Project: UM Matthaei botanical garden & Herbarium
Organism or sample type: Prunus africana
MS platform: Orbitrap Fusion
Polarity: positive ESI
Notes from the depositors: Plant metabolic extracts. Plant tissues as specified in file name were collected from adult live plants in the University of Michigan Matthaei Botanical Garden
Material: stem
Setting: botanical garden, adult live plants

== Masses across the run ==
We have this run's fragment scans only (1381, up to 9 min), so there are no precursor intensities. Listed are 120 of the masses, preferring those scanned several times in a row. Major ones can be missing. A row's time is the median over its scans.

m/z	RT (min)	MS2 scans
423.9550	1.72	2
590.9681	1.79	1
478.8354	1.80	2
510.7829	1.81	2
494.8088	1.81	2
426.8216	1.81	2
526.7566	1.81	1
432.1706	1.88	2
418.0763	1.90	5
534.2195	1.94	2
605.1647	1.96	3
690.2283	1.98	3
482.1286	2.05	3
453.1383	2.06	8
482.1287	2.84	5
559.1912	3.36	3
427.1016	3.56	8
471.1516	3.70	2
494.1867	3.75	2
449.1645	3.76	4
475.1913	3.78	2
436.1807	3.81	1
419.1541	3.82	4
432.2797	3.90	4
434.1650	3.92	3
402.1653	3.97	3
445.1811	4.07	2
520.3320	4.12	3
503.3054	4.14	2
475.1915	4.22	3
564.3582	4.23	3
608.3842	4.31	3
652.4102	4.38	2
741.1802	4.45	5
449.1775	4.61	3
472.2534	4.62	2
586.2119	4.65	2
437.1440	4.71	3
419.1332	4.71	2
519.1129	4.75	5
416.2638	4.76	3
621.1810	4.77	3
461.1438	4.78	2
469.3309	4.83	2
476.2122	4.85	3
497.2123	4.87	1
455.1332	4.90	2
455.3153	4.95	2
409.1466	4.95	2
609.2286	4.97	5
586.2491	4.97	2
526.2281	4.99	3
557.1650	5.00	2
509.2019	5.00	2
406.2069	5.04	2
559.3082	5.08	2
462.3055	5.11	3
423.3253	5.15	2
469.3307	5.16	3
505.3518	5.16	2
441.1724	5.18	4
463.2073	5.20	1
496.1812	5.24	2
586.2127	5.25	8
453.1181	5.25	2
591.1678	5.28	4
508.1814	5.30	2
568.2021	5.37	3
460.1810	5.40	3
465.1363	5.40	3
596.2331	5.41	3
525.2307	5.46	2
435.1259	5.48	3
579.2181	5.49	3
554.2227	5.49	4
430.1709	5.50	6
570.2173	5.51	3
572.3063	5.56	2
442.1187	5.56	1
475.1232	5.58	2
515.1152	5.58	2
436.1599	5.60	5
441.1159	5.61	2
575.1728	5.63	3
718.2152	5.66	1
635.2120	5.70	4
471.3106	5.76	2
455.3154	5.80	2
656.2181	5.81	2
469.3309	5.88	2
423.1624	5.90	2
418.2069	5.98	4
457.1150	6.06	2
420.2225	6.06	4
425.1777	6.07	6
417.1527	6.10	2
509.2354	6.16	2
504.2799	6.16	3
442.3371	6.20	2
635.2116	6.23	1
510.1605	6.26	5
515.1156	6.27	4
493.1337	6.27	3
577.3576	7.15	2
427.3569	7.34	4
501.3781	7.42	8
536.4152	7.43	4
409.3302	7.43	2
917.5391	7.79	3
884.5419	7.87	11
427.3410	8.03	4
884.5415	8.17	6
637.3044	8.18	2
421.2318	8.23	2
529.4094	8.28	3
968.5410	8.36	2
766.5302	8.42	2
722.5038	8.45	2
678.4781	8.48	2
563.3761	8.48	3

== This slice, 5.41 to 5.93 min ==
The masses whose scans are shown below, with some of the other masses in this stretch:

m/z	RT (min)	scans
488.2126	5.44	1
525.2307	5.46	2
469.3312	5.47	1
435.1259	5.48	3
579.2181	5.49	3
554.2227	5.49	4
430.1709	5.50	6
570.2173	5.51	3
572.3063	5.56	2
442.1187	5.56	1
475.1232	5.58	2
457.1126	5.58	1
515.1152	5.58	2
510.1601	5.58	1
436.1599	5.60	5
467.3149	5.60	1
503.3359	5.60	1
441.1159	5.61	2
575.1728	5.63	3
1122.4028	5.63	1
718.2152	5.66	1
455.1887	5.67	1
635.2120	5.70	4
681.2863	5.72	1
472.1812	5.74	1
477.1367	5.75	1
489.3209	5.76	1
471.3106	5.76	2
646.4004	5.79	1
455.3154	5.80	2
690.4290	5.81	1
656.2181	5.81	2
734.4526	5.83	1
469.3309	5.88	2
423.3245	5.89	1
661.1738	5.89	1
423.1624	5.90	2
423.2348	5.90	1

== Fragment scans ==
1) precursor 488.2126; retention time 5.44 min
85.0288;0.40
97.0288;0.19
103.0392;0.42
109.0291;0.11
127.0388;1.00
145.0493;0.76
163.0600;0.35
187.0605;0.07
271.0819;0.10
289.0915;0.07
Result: Ion C22H34NO11+, likely [M+NH4]+ of C22H30O11; structure open. Likely class: Saccharolipids.
Ranked candidates for C22H30O11 [M+NH4]+: C=CCc1ccc(OC2OC(COC(=O)CC(C)(O)CC(=O)O)C(O)C(O)C2O)c(OC)c1 (in silico) 15% | other 85%
Annotated peaks: 85.0288 C4H5O2+ | 97.0288 C5H5O2+ | 103.0392 C4H7O3+ | 109.0291 C6H5O2+ | 127.0388 C6H7O3+ | 145.0493 C6H9O4+ | 163.0600 C6H11O5+ | 187.0605 C8H11O5+ | 271.0819 C12H15O7+ | 289.0915 C12H17O8+

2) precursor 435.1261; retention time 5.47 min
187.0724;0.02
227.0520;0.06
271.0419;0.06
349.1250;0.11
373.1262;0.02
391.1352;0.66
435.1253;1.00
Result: Ion C19H24NaO10+, likely [M+Na]+ of C19H24O10; structure open.
Ranked candidates for C19H24O10 [M+Na]+: C=CCc1ccc(OC2OC(COC(=O)CC(=O)O)C(O)C(O)C2O)c(OC)c1 45% | other 55%
Annotated peaks: 227.0520 C8H12NaO6+ | 271.0419 C9H12NaO8+ | 349.1250 C16H22NaO7+ loss of C3H2O3 | 391.1352 C18H24NaO8+ loss of CO2 | 435.1253 precursor

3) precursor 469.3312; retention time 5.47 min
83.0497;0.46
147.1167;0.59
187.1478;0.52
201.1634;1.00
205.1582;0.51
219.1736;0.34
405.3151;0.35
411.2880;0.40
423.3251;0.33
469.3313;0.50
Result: Ion formula C30H45O4+; adduct and structure open. Likely class: Prenol lipids.
Annotated peaks: 83.0497 C5H7O+ | 147.1167 C11H15+ | 187.1478 C14H19+ | 201.1634 C15H21+ | 205.1582 C14H21O+ | 219.1736 C15H23O+ | 405.3151 C29H41O+ loss of CH2O2 + H2O | 423.3251 C29H43O2+ loss of CH2O2 | 469.3313 precursor

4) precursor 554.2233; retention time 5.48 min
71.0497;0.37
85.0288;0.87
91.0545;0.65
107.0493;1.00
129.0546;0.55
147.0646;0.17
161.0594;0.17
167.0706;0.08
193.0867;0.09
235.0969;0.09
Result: Ion C26H36NO12+, likely [M+NH4]+ of C26H32O12; structure open. Likely class: Organooxygen compounds.
Annotated peaks: 71.0497 C4H7O+ | 85.0288 C4H5O2+ | 91.0545 C7H7+ | 107.0493 C7H7O+ | 129.0546 C6H9O3+ | 147.0646 C6H11O4+ | 161.0594 C10H9O2+ | 167.0706 C9H11O3+ | 193.0867 C11H13O3+ | 235.0969 C13H15O4+

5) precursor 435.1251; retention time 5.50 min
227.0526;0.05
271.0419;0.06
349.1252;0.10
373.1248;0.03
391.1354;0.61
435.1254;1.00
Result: Ion C19H24NaO10+, likely [M+Na]+ of C19H24O10; structure open.
Ranked candidates for C19H24O10 [M+Na]+: C=CCc1ccc(OC2OC(COC(=O)CC(=O)O)C(O)C(O)C2O)c(OC)c1 45% | other 55%
Annotated peaks: 227.0526 C8H12NaO6+ | 271.0419 C9H12NaO8+ | 349.1252 C16H22NaO7+ loss of C3H2O3 | 373.1248 C18H22NaO7+ loss of CH2O3 | 391.1354 C18H24NaO8+ loss of CO2 | 435.1254 precursor

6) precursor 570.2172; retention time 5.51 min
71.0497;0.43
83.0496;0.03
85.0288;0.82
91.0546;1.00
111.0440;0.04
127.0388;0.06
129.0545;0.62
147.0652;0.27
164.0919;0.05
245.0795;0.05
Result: Ion C26H36NO13+, likely [M+NH4]+ of C26H32O13; structure open.
Ranked candidates for C26H32O13 [M+NH4]+: benzyl 2-neohesperidosyloxy-6-hydroxybenzoate, CC1OC(OC2C(Oc3cccc(O)c3C(=O)OCc3ccccc3)OC(CO)C(O)C2O)C(O)C(O)C1O 7% | CC1OC(OCC2OC(Oc3ccc(C(=O)OCc4ccccc4)c(O)c3)C(O)C(O)C2O)C(O)C(O)C1O (in silico) 4% | CC1OC(OC2C(O)C(CO)OC(Oc3cccc(O)c3C(=O)OCc3ccccc3)C2O)C(O)C(O)C1O 3% | CC1OC(OCC2OC(Oc3ccc(O)cc3C(=O)OCc3ccccc3)C(O)C(O)C2O)C(O)C(O)C1O (in silico) 3% | other 83%
Annotated peaks: 71.0497 C4H7O+ | 85.0288 C4H5O2+ | 91.0546 C7H7+ | 127.0388 C6H7O3+ | 129.0545 C6H9O3+ | 147.0652 C6H11O4+ | 164.0919 C6H14NO4+

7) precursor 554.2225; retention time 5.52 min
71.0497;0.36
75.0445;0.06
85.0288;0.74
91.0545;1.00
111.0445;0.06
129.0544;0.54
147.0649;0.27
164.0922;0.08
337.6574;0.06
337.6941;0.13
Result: Ion C26H36NO12+, likely [M+NH4]+ of C26H32O12; structure open.
Annotated peaks: 71.0497 C4H7O+ | 75.0445 C3H7O2+ | 85.0288 C4H5O2+ | 91.0545 C7H7+ | 111.0445 C6H7O2+ | 129.0544 C6H9O3+ | 147.0649 C6H11O4+ | 164.0922 C6H14NO4+

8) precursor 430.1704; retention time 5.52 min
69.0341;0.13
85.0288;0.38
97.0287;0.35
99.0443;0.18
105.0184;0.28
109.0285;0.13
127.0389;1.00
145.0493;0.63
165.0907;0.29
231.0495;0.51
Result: Comes out with scan 2, and together they fit one molecule, C19H24O10, as [M+Na]+ there and [M+NH4]+ here. The ion is then C19H28NO10+.
Annotated peaks: 69.0341 C4H5O+ | 85.0288 C4H5O2+ | 97.0287 C5H5O2+ | 99.0443 C5H7O2+ | 105.0184 C3H5O4+ | 109.0285 C6H5O2+ | 127.0389 C6H7O3+ | 145.0493 C6H9O4+ | 231.0495 C9H11O7+

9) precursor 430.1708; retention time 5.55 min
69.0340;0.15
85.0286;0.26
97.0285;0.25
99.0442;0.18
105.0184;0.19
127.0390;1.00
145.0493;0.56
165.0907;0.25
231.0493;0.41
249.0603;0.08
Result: Comes out with scan 2, and the two masses fit one molecule, C19H24O10, as [M+Na]+ there and [M+NH4]+ here. So this ion is probably C19H28NO10+.
Ranked candidates for C19H24O10 [M+NH4]+: C=CCc1ccc(OC2OC(COC(=O)CC(=O)O)C(O)C(O)C2O)c(OC)c1 26% | other 74%
Annotated peaks: 69.0340 C4H5O+ | 85.0286 C4H5O2+ | 97.0285 C5H5O2+ | 99.0442 C5H7O2+ | 105.0184 C3H5O4+ | 127.0390 C6H7O3+ | 145.0493 C6H9O4+ | 165.0907 C10H13O2+ | 231.0493 C9H11O7+ | 249.0603 C9H13O8+

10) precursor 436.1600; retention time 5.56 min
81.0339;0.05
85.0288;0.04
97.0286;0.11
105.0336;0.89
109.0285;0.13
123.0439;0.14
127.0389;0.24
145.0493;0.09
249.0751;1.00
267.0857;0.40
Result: Ion C21H26NO9+, likely [M+NH4]+ of C21H22O9; structure open. Likely class: Organooxygen compounds.
Ranked candidates for C21H22O9 [M+NH4]+: O=C(OCC1OC(OC(C(=O)O)c2ccccc2)C(O)C(O)C1O)c1ccccc1 44% | other 56%
Annotated peaks: 81.0339 C5H5O+ | 85.0288 C4H5O2+ | 97.0286 C5H5O2+ | 105.0336 C7H5O+ | 109.0285 C6H5O2+ | 123.0439 C7H7O2+ | 127.0389 C6H7O3+ | 145.0493 C6H9O4+ | 249.0751 C13H13O5+ | 267.0857 C13H15O6+

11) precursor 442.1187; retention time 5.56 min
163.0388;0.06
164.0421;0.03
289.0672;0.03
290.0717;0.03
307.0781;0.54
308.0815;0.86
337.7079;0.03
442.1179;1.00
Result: Tentatively CSc1nc(C2C(=O)NC(C(C)O)C2=O)c2ncn(C3OC(CO)C(O)C3F)c2n1 (C17H20FN5O6S, [M+H]+).
Ranked candidates for C17H20FN5O6S [M+H]+: CSc1nc(C2C(=O)NC(C(C)O)C2=O)c2ncn(C3OC(CO)C(O)C3F)c2n1 66% | other 34%
Annotated peaks: 163.0388 C9H7O3+ | 307.0781 C14H14FN3O2S+• | 442.1179 precursor

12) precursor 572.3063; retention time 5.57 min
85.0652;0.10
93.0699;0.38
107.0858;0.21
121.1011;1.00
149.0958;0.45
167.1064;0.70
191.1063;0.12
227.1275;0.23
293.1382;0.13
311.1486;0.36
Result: Ion C28H46NO11+, likely [M+NH4]+ of C28H42O11; structure open.
Annotated peaks: 85.0652 C5H9O+ | 93.0699 C7H9+ | 107.0858 C8H11+ | 121.1011 C9H13+ | 149.0958 C10H13O+ | 167.1064 C10H15O2+ | 191.1063 C12H15O2+ | 227.1275 C12H19O4+ | 293.1382 C16H21O5+ | 311.1486 C16H23O6+

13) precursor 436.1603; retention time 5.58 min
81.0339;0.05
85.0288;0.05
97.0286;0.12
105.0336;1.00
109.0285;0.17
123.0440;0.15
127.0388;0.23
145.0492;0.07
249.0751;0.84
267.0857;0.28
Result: Ion C21H26NO9+, likely [M+NH4]+ of C21H22O9; structure open. Likely class: Organooxygen compounds.
Ranked candidates for C21H22O9 [M+NH4]+: O=C(OCC1OC(OC(C(=O)O)c2ccccc2)C(O)C(O)C1O)c1ccccc1 44% | other 56%
Annotated peaks: 81.0339 C5H5O+ | 85.0288 C4H5O2+ | 97.0286 C5H5O2+ | 105.0336 C7H5O+ | 109.0285 C6H5O2+ | 123.0440 C7H7O2+ | 127.0388 C6H7O3+ | 145.0492 C6H9O4+ | 249.0751 C13H13O5+ | 267.0857 C13H15O6+

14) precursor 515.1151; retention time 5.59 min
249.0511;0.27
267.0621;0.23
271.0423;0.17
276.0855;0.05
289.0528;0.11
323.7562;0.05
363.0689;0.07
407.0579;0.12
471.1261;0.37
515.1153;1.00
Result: Ion C23H24NaO12+, likely [M+Na]+ of C23H24O12; structure open.
Ranked candidates for C23H24O12 [M+Na]+: O=C(O)CC(=O)OCC1OC(Oc2cccc(O)c2C(=O)OCc2ccccc2)C(O)C(O)C1O (in silico) 16% | other 84%
Annotated peaks: 267.0621 C14H12NaO4+ | 271.0423 C9H12NaO8+ | 289.0528 C9H14NaO9+ | 363.0689 C15H16NaO9+ | 407.0579 C16H16NaO11+ | 471.1261 C22H24NaO10+ loss of CO2 | 515.1153 precursor

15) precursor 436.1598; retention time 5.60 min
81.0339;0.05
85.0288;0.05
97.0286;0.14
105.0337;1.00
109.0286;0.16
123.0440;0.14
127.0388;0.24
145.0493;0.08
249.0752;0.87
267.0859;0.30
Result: Ion C21H26NO9+, likely [M+NH4]+ of C21H22O9; structure open. Likely class: Organooxygen compounds.
Ranked candidates for C21H22O9 [M+NH4]+: O=C(OCC1OC(OC(C(=O)O)c2ccccc2)C(O)C(O)C1O)c1ccccc1 44% | other 56%
Annotated peaks: 81.0339 C5H5O+ | 85.0288 C4H5O2+ | 97.0286 C5H5O2+ | 105.0337 C7H5O+ | 109.0286 C6H5O2+ | 123.0440 C7H7O2+ | 127.0388 C6H7O3+ | 145.0493 C6H9O4+ | 249.0752 C13H13O5+ | 267.0859 C13H15O6+

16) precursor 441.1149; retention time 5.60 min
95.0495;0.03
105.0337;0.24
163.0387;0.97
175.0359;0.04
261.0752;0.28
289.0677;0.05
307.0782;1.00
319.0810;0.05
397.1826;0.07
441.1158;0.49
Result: Elutes with scan 10, and the two masses fit one molecule, C21H22O9, as [M+NH4]+ there and [M+Na]+ here. So this ion is probably C21H22NaO9+.
Annotated peaks: 105.0337 C7H5O+ | 163.0387 C9H7O3+ | 175.0359 C8H8NaO3+ | 261.0752 C14H13O5+ | 289.0677 C13H14NaO6+ | 307.0782 C13H16NaO7+ | 319.0810 C16H15O7+ | 441.1158 precursor

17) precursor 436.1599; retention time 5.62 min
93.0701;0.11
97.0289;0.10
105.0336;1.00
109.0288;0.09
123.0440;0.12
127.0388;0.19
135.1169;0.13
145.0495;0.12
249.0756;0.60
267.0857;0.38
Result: Ion C21H26NO9+, likely [M+NH4]+ of C21H22O9; structure open. Likely class: Organooxygen compounds.
Ranked candidates for C21H22O9 [M+NH4]+: O=C(OCC1OC(OC(C(=O)O)c2ccccc2)C(O)C(O)C1O)c1ccccc1 44% | other 56%
Annotated peaks: 93.0701 C7H9+ | 97.0289 C5H5O2+ | 105.0336 C7H5O+ | 109.0288 C6H5O2+ | 123.0440 C7H7O2+ | 127.0388 C6H7O3+ | 135.1169 C10H15+ | 145.0495 C6H9O4+ | 249.0756 C13H13O5+ | 267.0857 C13H15O6+

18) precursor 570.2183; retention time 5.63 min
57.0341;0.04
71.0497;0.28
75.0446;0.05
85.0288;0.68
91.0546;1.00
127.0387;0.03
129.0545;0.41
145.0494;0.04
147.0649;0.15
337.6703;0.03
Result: Ion C26H36NO13+, likely [M+NH4]+ of C26H32O13; structure open.
Ranked candidates for C26H32O13 [M+NH4]+: benzyl 2-neohesperidosyloxy-6-hydroxybenzoate, CC1OC(OC2C(Oc3cccc(O)c3C(=O)OCc3ccccc3)OC(CO)C(O)C2O)C(O)C(O)C1O 7% | CC1OC(OCC2OC(Oc3ccc(C(=O)OCc4ccccc4)c(O)c3)C(O)C(O)C2O)C(O)C(O)C1O (in silico) 4% | CC1OC(OC2C(O)C(CO)OC(Oc3cccc(O)c3C(=O)OCc3ccccc3)C2O)C(O)C(O)C1O 3% | CC1OC(OCC2OC(Oc3ccc(O)cc3C(=O)OCc3ccccc3)C(O)C(O)C2O)C(O)C(O)C1O (in silico) 3% | other 83%
Annotated peaks: 57.0341 C3H5O+ | 71.0497 C4H7O+ | 75.0446 C3H7O2+ | 85.0288 C4H5O2+ | 91.0546 C7H7+ | 129.0545 C6H9O3+ | 145.0494 C6H9O4+ | 147.0649 C6H11O4+

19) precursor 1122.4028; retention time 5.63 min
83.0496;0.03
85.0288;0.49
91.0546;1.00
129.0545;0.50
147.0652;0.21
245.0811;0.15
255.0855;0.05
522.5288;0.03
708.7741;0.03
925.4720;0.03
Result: Ion C52H68NO26+, likely [2M+NH4]+ of C26H32O13; structure open. This ion alone may not settle the call.
Annotated peaks: 85.0288 C4H5O2+ | 91.0546 C7H7+ | 129.0545 C6H9O3+ | 147.0652 C6H11O4+ | 245.0811 C14H13O4+ | 255.0855 C12H15O6+

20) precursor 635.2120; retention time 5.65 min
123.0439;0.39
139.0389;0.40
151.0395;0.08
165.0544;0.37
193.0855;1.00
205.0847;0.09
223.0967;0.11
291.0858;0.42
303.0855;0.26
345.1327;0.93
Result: Ion C34H35O12+, likely [M+H]+ of C34H34O12; structure open. Likely class: Flavonoids.
Annotated peaks: 123.0439 C7H7O2+ | 139.0389 C7H7O3+ | 151.0395 C8H7O3+ | 165.0544 C9H9O3+ | 193.0855 C11H13O3+ | 223.0967 C12H15O4+ | 291.0858 C15H15O6+ | 303.0855 C16H15O6+ | 345.1327 C19H21O6+

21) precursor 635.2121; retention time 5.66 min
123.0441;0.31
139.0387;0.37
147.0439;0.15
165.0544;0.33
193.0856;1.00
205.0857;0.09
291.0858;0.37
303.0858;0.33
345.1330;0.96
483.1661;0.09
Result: Ion C34H35O12+, likely [M+H]+ of C34H34O12; structure open. Likely class: Flavonoids.
Annotated peaks: 123.0441 C7H7O2+ | 139.0387 C7H7O3+ | 147.0439 C9H7O2+ | 165.0544 C9H9O3+ | 193.0856 C11H13O3+ | 205.0857 C12H13O3+ | 291.0858 C15H15O6+ | 303.0858 C16H15O6+ | 345.1330 C19H21O6+ | 483.1661 C26H27O9+

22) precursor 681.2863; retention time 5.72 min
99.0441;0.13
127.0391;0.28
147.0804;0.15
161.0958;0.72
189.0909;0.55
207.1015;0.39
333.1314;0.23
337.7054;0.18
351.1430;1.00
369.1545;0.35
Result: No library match. Formula candidates: C35H46NaO12+, score 0.13. Small ions: 127.0391 C6H7O3+, 99.0441 C5H7O2+.

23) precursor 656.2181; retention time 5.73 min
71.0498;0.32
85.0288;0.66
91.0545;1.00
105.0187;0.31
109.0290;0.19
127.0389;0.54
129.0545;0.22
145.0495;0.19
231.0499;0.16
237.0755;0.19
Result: Ion C29H38NO16+, likely [M+NH4]+ of C29H34O16; structure open. Likely class: Organooxygen compounds.
Annotated peaks: 71.0498 C4H7O+ | 85.0288 C4H5O2+ | 91.0545 C7H7+ | 105.0187 C3H5O4+ | 109.0290 C6H5O2+ | 127.0389 C6H7O3+ | 129.0545 C6H9O3+ | 145.0495 C6H9O4+ | 231.0499 C9H11O7+ | 237.0755 C12H13O5+

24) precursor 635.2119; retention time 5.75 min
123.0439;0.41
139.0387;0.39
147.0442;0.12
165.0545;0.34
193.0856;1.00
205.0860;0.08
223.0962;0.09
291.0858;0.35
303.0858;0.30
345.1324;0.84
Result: Ion C34H35O12+, likely [M+H]+ of C34H34O12; structure open. Likely class: Flavonoids.
Annotated peaks: 123.0439 C7H7O2+ | 139.0387 C7H7O3+ | 147.0442 C9H7O2+ | 165.0545 C9H9O3+ | 193.0856 C11H13O3+ | 205.0860 C12H13O3+ | 223.0962 C12H15O4+ | 291.0858 C15H15O6+ | 303.0858 C16H15O6+ | 345.1324 C19H21O6+

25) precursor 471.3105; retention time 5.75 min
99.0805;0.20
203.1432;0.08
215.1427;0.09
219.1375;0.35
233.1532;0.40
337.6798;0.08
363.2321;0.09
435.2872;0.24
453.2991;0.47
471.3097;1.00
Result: Ion formula C29H43O5+; adduct and structure open. Likely class: Steroids and steroid derivatives.
Annotated peaks: 99.0805 C6H11O+ | 203.1432 C14H19O+ | 215.1427 C15H19O+ | 219.1375 C14H19O2+ | 233.1532 C15H21O2+ | 453.2991 C29H41O4+ loss of H2O | 471.3097 precursor

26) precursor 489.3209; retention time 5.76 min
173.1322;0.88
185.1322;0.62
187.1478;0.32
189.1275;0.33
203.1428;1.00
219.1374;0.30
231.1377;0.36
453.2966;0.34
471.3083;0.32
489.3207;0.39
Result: Ion formula C29H45O6+; adduct and structure open.
Annotated peaks: 173.1322 C13H17+ | 185.1322 C14H17+ | 187.1478 C14H19+ | 189.1275 C13H17O+ | 203.1428 C14H19O+ | 219.1374 C14H19O2+ | 231.1377 C15H19O2+ | 489.3207 precursor

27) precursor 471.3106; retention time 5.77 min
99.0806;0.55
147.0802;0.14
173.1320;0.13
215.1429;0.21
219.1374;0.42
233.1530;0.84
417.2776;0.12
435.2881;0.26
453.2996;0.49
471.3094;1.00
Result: Ion formula C29H43O5+; adduct and structure open. Likely class: Steroids and steroid derivatives.
Annotated peaks: 99.0806 C6H11O+ | 147.0802 C10H11O+ | 173.1320 C13H17+ | 215.1429 C15H19O+ | 219.1374 C14H19O2+ | 233.1530 C15H21O2+ | 417.2776 C29H37O2+ loss of 3 H2O | 435.2881 C29H39O3+ loss of 2 H2O | 453.2996 C29H41O4+ loss of H2O | 471.3094 precursor

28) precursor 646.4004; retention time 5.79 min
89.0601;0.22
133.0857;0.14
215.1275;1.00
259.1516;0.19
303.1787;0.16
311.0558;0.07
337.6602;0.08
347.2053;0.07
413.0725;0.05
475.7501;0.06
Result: Ion C29H60NO14+, likely [M+NH4]+ of C29H56O14; structure open.
Ranked candidates for C29H56O14 [M+NH4]+: O=C(O)CCCCCCCC(=O)OCCOCCOCCOCCOCCOCCOCCOCCOCCOCCO (in silico) 16% | other 84%
Annotated peaks: 89.0601 C4H9O2+ | 133.0857 C6H13O3+ | 215.1275 C11H19O4+

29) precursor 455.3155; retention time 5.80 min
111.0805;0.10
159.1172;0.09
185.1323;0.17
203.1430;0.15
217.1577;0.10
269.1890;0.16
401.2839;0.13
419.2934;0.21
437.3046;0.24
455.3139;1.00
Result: Ion formula C29H43O4+; adduct and structure open. Likely class: Steroids and steroid derivatives.
Annotated peaks: 111.0805 C7H11O+ | 159.1172 C12H15+ | 185.1323 C14H17+ | 203.1430 C14H19O+ | 401.2839 C29H37O+ loss of 3 H2O | 419.2934 C29H39O2+ loss of 2 H2O | 437.3046 C29H41O3+ loss of H2O | 455.3139 precursor

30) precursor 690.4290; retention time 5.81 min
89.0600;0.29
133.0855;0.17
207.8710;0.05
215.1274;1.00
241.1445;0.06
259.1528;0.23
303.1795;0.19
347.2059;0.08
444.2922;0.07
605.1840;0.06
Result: Ion C31H64NO15+, likely [M+NH4]+ of C31H60O15; structure open.
Ranked candidates for C31H60O15 [M+NH4]+: O=C(O)CCCCCCCC(=O)OCCOCCOCCOCCOCCOCCOCCOCCOCCOCCOCCO (in silico) 20% | other 80%
Annotated peaks: 89.0600 C4H9O2+ | 133.0855 C6H13O3+ | 215.1274 C11H19O4+ | 241.1445 C13H21O4+ | 303.1795 C15H27O6+ | 347.2059 C17H31O7+

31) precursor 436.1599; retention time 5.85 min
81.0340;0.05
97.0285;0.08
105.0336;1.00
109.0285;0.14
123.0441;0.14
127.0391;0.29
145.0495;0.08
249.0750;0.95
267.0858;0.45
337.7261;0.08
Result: Ion formula C21H26NO9+; adduct and structure open. Likely class: Organooxygen compounds.
Annotated peaks: 81.0340 C5H5O+ | 97.0285 C5H5O2+ | 105.0336 C7H5O+ | 109.0285 C6H5O2+ | 123.0441 C7H7O2+ | 127.0391 C6H7O3+ | 145.0495 C6H9O4+ | 249.0750 C13H13O5+ | 267.0858 C13H15O6+

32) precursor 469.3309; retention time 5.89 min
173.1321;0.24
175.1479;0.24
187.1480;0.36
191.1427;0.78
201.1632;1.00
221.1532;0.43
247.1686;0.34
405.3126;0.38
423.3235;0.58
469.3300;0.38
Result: Ion formula C30H45O4+; adduct and structure open. Likely class: Prenol lipids.
Annotated peaks: 173.1321 C13H17+ | 175.1479 C13H19+ | 187.1480 C14H19+ | 191.1427 C13H19O+ | 201.1632 C15H21+ | 221.1532 C14H21O2+ | 247.1686 C16H23O2+ | 469.3300 precursor

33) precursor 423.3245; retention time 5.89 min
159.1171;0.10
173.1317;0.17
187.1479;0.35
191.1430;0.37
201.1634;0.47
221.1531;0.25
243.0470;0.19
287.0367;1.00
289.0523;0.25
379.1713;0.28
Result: Ion formula C29H43O2+; adduct and structure open. A better scan would help confirm this.

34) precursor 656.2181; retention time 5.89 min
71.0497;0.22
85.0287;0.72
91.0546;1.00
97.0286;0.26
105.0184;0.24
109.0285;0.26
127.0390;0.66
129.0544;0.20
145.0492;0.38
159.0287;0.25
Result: Ion C29H38NO16+, likely [M+NH4]+ of C29H34O16; structure open. Likely class: Organooxygen compounds.
Annotated peaks: 71.0497 C4H7O+ | 85.0287 C4H5O2+ | 91.0546 C7H7+ | 97.0286 C5H5O2+ | 105.0184 C3H5O4+ | 109.0285 C6H5O2+ | 127.0390 C6H7O3+ | 129.0544 C6H9O3+ | 145.0492 C6H9O4+ | 159.0287 C6H7O5+

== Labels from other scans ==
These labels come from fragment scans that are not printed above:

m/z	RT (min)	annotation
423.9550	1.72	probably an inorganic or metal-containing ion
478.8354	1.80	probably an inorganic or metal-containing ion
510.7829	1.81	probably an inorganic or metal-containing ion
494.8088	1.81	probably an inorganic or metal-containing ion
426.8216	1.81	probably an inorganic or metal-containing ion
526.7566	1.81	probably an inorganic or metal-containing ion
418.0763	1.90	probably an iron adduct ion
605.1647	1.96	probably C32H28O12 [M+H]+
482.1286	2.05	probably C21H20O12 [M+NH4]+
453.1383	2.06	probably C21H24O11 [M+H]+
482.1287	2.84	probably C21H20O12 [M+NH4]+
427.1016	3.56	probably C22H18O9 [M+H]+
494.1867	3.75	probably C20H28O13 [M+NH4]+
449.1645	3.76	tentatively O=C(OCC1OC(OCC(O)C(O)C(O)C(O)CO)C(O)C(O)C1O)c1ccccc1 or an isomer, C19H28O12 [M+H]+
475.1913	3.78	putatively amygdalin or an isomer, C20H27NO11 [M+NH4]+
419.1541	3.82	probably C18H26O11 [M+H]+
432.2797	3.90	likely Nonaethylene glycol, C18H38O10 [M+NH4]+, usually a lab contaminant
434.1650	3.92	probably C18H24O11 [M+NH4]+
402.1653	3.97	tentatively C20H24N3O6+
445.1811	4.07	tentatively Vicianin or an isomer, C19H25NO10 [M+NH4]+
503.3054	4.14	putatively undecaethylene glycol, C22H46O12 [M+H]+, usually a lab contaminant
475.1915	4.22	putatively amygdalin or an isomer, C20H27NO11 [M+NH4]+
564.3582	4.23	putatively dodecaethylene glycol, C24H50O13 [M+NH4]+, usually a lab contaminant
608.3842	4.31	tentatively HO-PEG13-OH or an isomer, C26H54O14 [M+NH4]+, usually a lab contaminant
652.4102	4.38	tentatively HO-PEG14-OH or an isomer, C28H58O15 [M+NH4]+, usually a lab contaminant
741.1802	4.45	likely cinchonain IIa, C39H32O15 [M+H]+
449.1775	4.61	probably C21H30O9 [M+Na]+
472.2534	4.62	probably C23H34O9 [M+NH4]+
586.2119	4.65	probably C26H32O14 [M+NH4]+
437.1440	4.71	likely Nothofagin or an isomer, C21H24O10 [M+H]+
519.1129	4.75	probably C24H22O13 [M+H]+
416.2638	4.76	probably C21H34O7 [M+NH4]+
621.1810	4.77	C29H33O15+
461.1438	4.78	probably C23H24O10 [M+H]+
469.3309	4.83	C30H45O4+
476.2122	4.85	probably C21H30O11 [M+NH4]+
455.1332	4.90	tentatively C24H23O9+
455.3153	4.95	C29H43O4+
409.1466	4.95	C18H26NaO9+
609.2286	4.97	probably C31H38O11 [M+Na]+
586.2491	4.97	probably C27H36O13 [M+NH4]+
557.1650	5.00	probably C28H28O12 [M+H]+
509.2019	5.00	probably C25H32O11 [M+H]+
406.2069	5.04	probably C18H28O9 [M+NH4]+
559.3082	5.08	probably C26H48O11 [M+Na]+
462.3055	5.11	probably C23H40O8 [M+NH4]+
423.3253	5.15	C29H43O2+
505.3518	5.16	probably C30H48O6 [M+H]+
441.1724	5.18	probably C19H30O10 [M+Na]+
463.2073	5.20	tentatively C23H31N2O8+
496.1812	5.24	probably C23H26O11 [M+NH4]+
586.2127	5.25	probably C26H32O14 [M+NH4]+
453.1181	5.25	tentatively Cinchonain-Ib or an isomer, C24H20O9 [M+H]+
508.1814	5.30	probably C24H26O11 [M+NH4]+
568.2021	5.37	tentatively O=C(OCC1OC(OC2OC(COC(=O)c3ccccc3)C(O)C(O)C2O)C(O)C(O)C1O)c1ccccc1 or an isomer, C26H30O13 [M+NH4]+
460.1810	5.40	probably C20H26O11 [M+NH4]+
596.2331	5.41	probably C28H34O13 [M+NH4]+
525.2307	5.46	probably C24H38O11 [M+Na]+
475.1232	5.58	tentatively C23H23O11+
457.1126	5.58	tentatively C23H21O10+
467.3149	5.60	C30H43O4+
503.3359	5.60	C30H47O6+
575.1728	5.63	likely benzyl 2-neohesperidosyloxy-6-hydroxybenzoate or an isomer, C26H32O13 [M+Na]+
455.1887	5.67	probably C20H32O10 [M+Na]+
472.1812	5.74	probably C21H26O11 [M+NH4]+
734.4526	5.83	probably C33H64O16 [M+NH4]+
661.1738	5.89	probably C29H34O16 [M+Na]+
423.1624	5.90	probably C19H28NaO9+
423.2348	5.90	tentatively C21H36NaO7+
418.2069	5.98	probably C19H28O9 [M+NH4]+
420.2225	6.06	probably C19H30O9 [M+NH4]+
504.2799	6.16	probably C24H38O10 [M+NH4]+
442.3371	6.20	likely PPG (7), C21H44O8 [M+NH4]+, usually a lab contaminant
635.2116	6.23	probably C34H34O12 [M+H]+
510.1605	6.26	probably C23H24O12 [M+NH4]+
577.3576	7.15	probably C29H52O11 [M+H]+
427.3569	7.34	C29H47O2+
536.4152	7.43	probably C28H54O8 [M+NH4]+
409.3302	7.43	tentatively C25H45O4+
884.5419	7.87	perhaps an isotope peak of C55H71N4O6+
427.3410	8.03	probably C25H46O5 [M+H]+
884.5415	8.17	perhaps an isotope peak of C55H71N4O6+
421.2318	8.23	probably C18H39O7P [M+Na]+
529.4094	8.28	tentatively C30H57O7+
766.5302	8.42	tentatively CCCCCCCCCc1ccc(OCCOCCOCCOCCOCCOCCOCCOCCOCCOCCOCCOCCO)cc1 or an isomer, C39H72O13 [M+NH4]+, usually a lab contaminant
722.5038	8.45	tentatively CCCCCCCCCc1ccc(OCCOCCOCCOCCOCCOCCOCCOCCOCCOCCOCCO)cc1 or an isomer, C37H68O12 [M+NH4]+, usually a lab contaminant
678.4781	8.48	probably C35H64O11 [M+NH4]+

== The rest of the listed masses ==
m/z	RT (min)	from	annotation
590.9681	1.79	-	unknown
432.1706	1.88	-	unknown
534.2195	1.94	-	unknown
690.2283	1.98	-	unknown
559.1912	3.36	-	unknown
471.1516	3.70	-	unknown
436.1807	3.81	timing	probably [M+NH4]+ of the molecule that gives 419.1541 (C18H26O11)
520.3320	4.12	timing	probably [M+NH4]+ of the molecule that gives 503.3054 (putatively undecaethylene glycol), usually a lab contaminant
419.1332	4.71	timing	probably [M+H-H2O]+ of the molecule that gives 437.1440 (likely Nothofagin or an isomer)
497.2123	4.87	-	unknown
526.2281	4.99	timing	probably [M+NH4]+ of the molecule that gives 509.2019 (C25H32O11)
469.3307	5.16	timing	probably [M+H-2H2O]+ of the molecule that gives 505.3518 (C30H48O6)
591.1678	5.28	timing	probably [M+Na]+ of the molecule that gives 586.2127 (C26H32O14)
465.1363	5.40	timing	probably [M+Na]+ of the molecule that gives 460.1810 (C20H26O11)
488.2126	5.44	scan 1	probably C22H30O11 [M+NH4]+
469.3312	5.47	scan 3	C30H45O4+
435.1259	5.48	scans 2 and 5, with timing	probably [M+Na]+ of the molecule that gives 430.1709 (C19H24O10)
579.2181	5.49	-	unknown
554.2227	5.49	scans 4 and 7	probably C26H32O12 [M+NH4]+
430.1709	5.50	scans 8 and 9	probably C19H24O10 [M+NH4]+
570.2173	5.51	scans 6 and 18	probably C26H32O13 [M+NH4]+
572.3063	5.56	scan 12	probably C28H42O11 [M+NH4]+
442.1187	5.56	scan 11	tentatively CSc1nc(C2C(=O)NC(C(C)O)C2=O)c2ncn(C3OC(CO)C(O)C3F)c2n1, C17H20FN5O6S [M+H]+
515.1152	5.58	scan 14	probably C23H24O12 [M+Na]+
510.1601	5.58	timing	probably [M+NH4]+ of the molecule that gives 515.1152 (C23H24O12)
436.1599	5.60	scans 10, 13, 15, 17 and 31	probably C21H22O9 [M+NH4]+
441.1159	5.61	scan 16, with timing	probably [M+Na]+ of the molecule that gives 436.1599 (C21H22O9)
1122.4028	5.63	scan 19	probably C26H32O13 [2M+NH4]+
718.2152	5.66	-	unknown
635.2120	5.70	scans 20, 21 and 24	probably C34H34O12 [M+H]+
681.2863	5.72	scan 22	unknown
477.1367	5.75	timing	probably [M+Na]+ of the molecule that gives 472.1812 (C21H26O11)
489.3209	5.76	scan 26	C29H45O6+
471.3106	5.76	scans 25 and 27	C29H43O5+
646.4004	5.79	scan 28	probably C29H56O14 [M+NH4]+
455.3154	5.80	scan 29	C29H43O4+
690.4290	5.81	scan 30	probably C31H60O15 [M+NH4]+
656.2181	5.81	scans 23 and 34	probably C29H34O16 [M+NH4]+
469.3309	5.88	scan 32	C30H45O4+
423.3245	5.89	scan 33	probably C29H43O2+
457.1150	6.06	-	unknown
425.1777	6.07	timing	probably [M+Na]+ of the molecule that gives 420.2225 (C19H30O9)
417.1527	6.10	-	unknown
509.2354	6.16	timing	probably [M+Na]+ of the molecule that gives 504.2799 (C24H38O10)
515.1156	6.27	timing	probably [M+Na]+ of the molecule that gives 510.1605 (C23H24O12)
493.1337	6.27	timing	probably [M+H]+ of the molecule that gives 510.1605 (C23H24O12)
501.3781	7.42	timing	probably [M+H-H2O]+ of the molecule that gives 536.4152 (C28H54O8)
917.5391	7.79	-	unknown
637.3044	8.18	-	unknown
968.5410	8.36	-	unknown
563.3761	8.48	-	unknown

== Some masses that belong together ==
- At 3.82 min, 2 masses probably come from one molecule, C18H26O11: 419.1541 [M+H]+ and 436.1807 [M+NH4]+.
- At 4.14 min, 2 masses probably come from one molecule, putatively undecaethylene glycol (C22H46O12), usually a lab contaminant: 503.3054 [M+H]+ and 520.3320 [M+NH4]+.
- At 4.71 min, 2 masses probably come from one molecule, likely Nothofagin or an isomer (C21H24O10): 437.1440 [M+H]+ and 419.1332 [M+H-H2O]+.
- At 5.00 min, 2 masses probably come from one molecule, C25H32O11: 509.2019 [M+H]+ and 526.2281 [M+NH4]+.
- At 5.16 min, 2 masses probably come from one molecule, C30H48O6: 505.3518 [M+H]+ and 469.3307 [M+H-2H2O]+.
- At 5.25 min, 2 masses probably come from one molecule, C26H32O14: 586.2127 [M+NH4]+ and 591.1678 [M+Na]+.
- At 5.40 min, 2 masses probably come from one molecule, C20H26O11: 460.1810 [M+NH4]+ and 465.1363 [M+Na]+.
- At 5.50 min, 2 masses probably come from one molecule, C19H24O10: 430.1709 [M+NH4]+ and 435.1259 [M+Na]+.
- At 5.58 min, 2 masses probably come from one molecule, C23H24O12: 515.1152 [M+Na]+ and 510.1601 [M+NH4]+.
- At 5.60 min, 2 masses probably come from one molecule, C21H22O9: 436.1599 [M+NH4]+ and 441.1159 [M+Na]+.
- At 5.74 min, 2 masses probably come from one molecule, C21H26O11: 472.1812 [M+NH4]+ and 477.1367 [M+Na]+.
- At 6.06 min, 2 masses probably come from one molecule, C19H30O9: 420.2225 [M+NH4]+ and 425.1777 [M+Na]+.
- At 6.16 min, 2 masses probably come from one molecule, C24H38O10: 504.2799 [M+NH4]+ and 509.2354 [M+Na]+.
- At 6.26 min, 3 masses probably come from one molecule, C23H24O12: 510.1605 [M+NH4]+, 493.1337 [M+H]+ and 515.1156 [M+Na]+.
- At 7.43 min, 2 masses probably come from one molecule, C28H54O8: 536.4152 [M+NH4]+ and 501.3781 [M+H-H2O]+.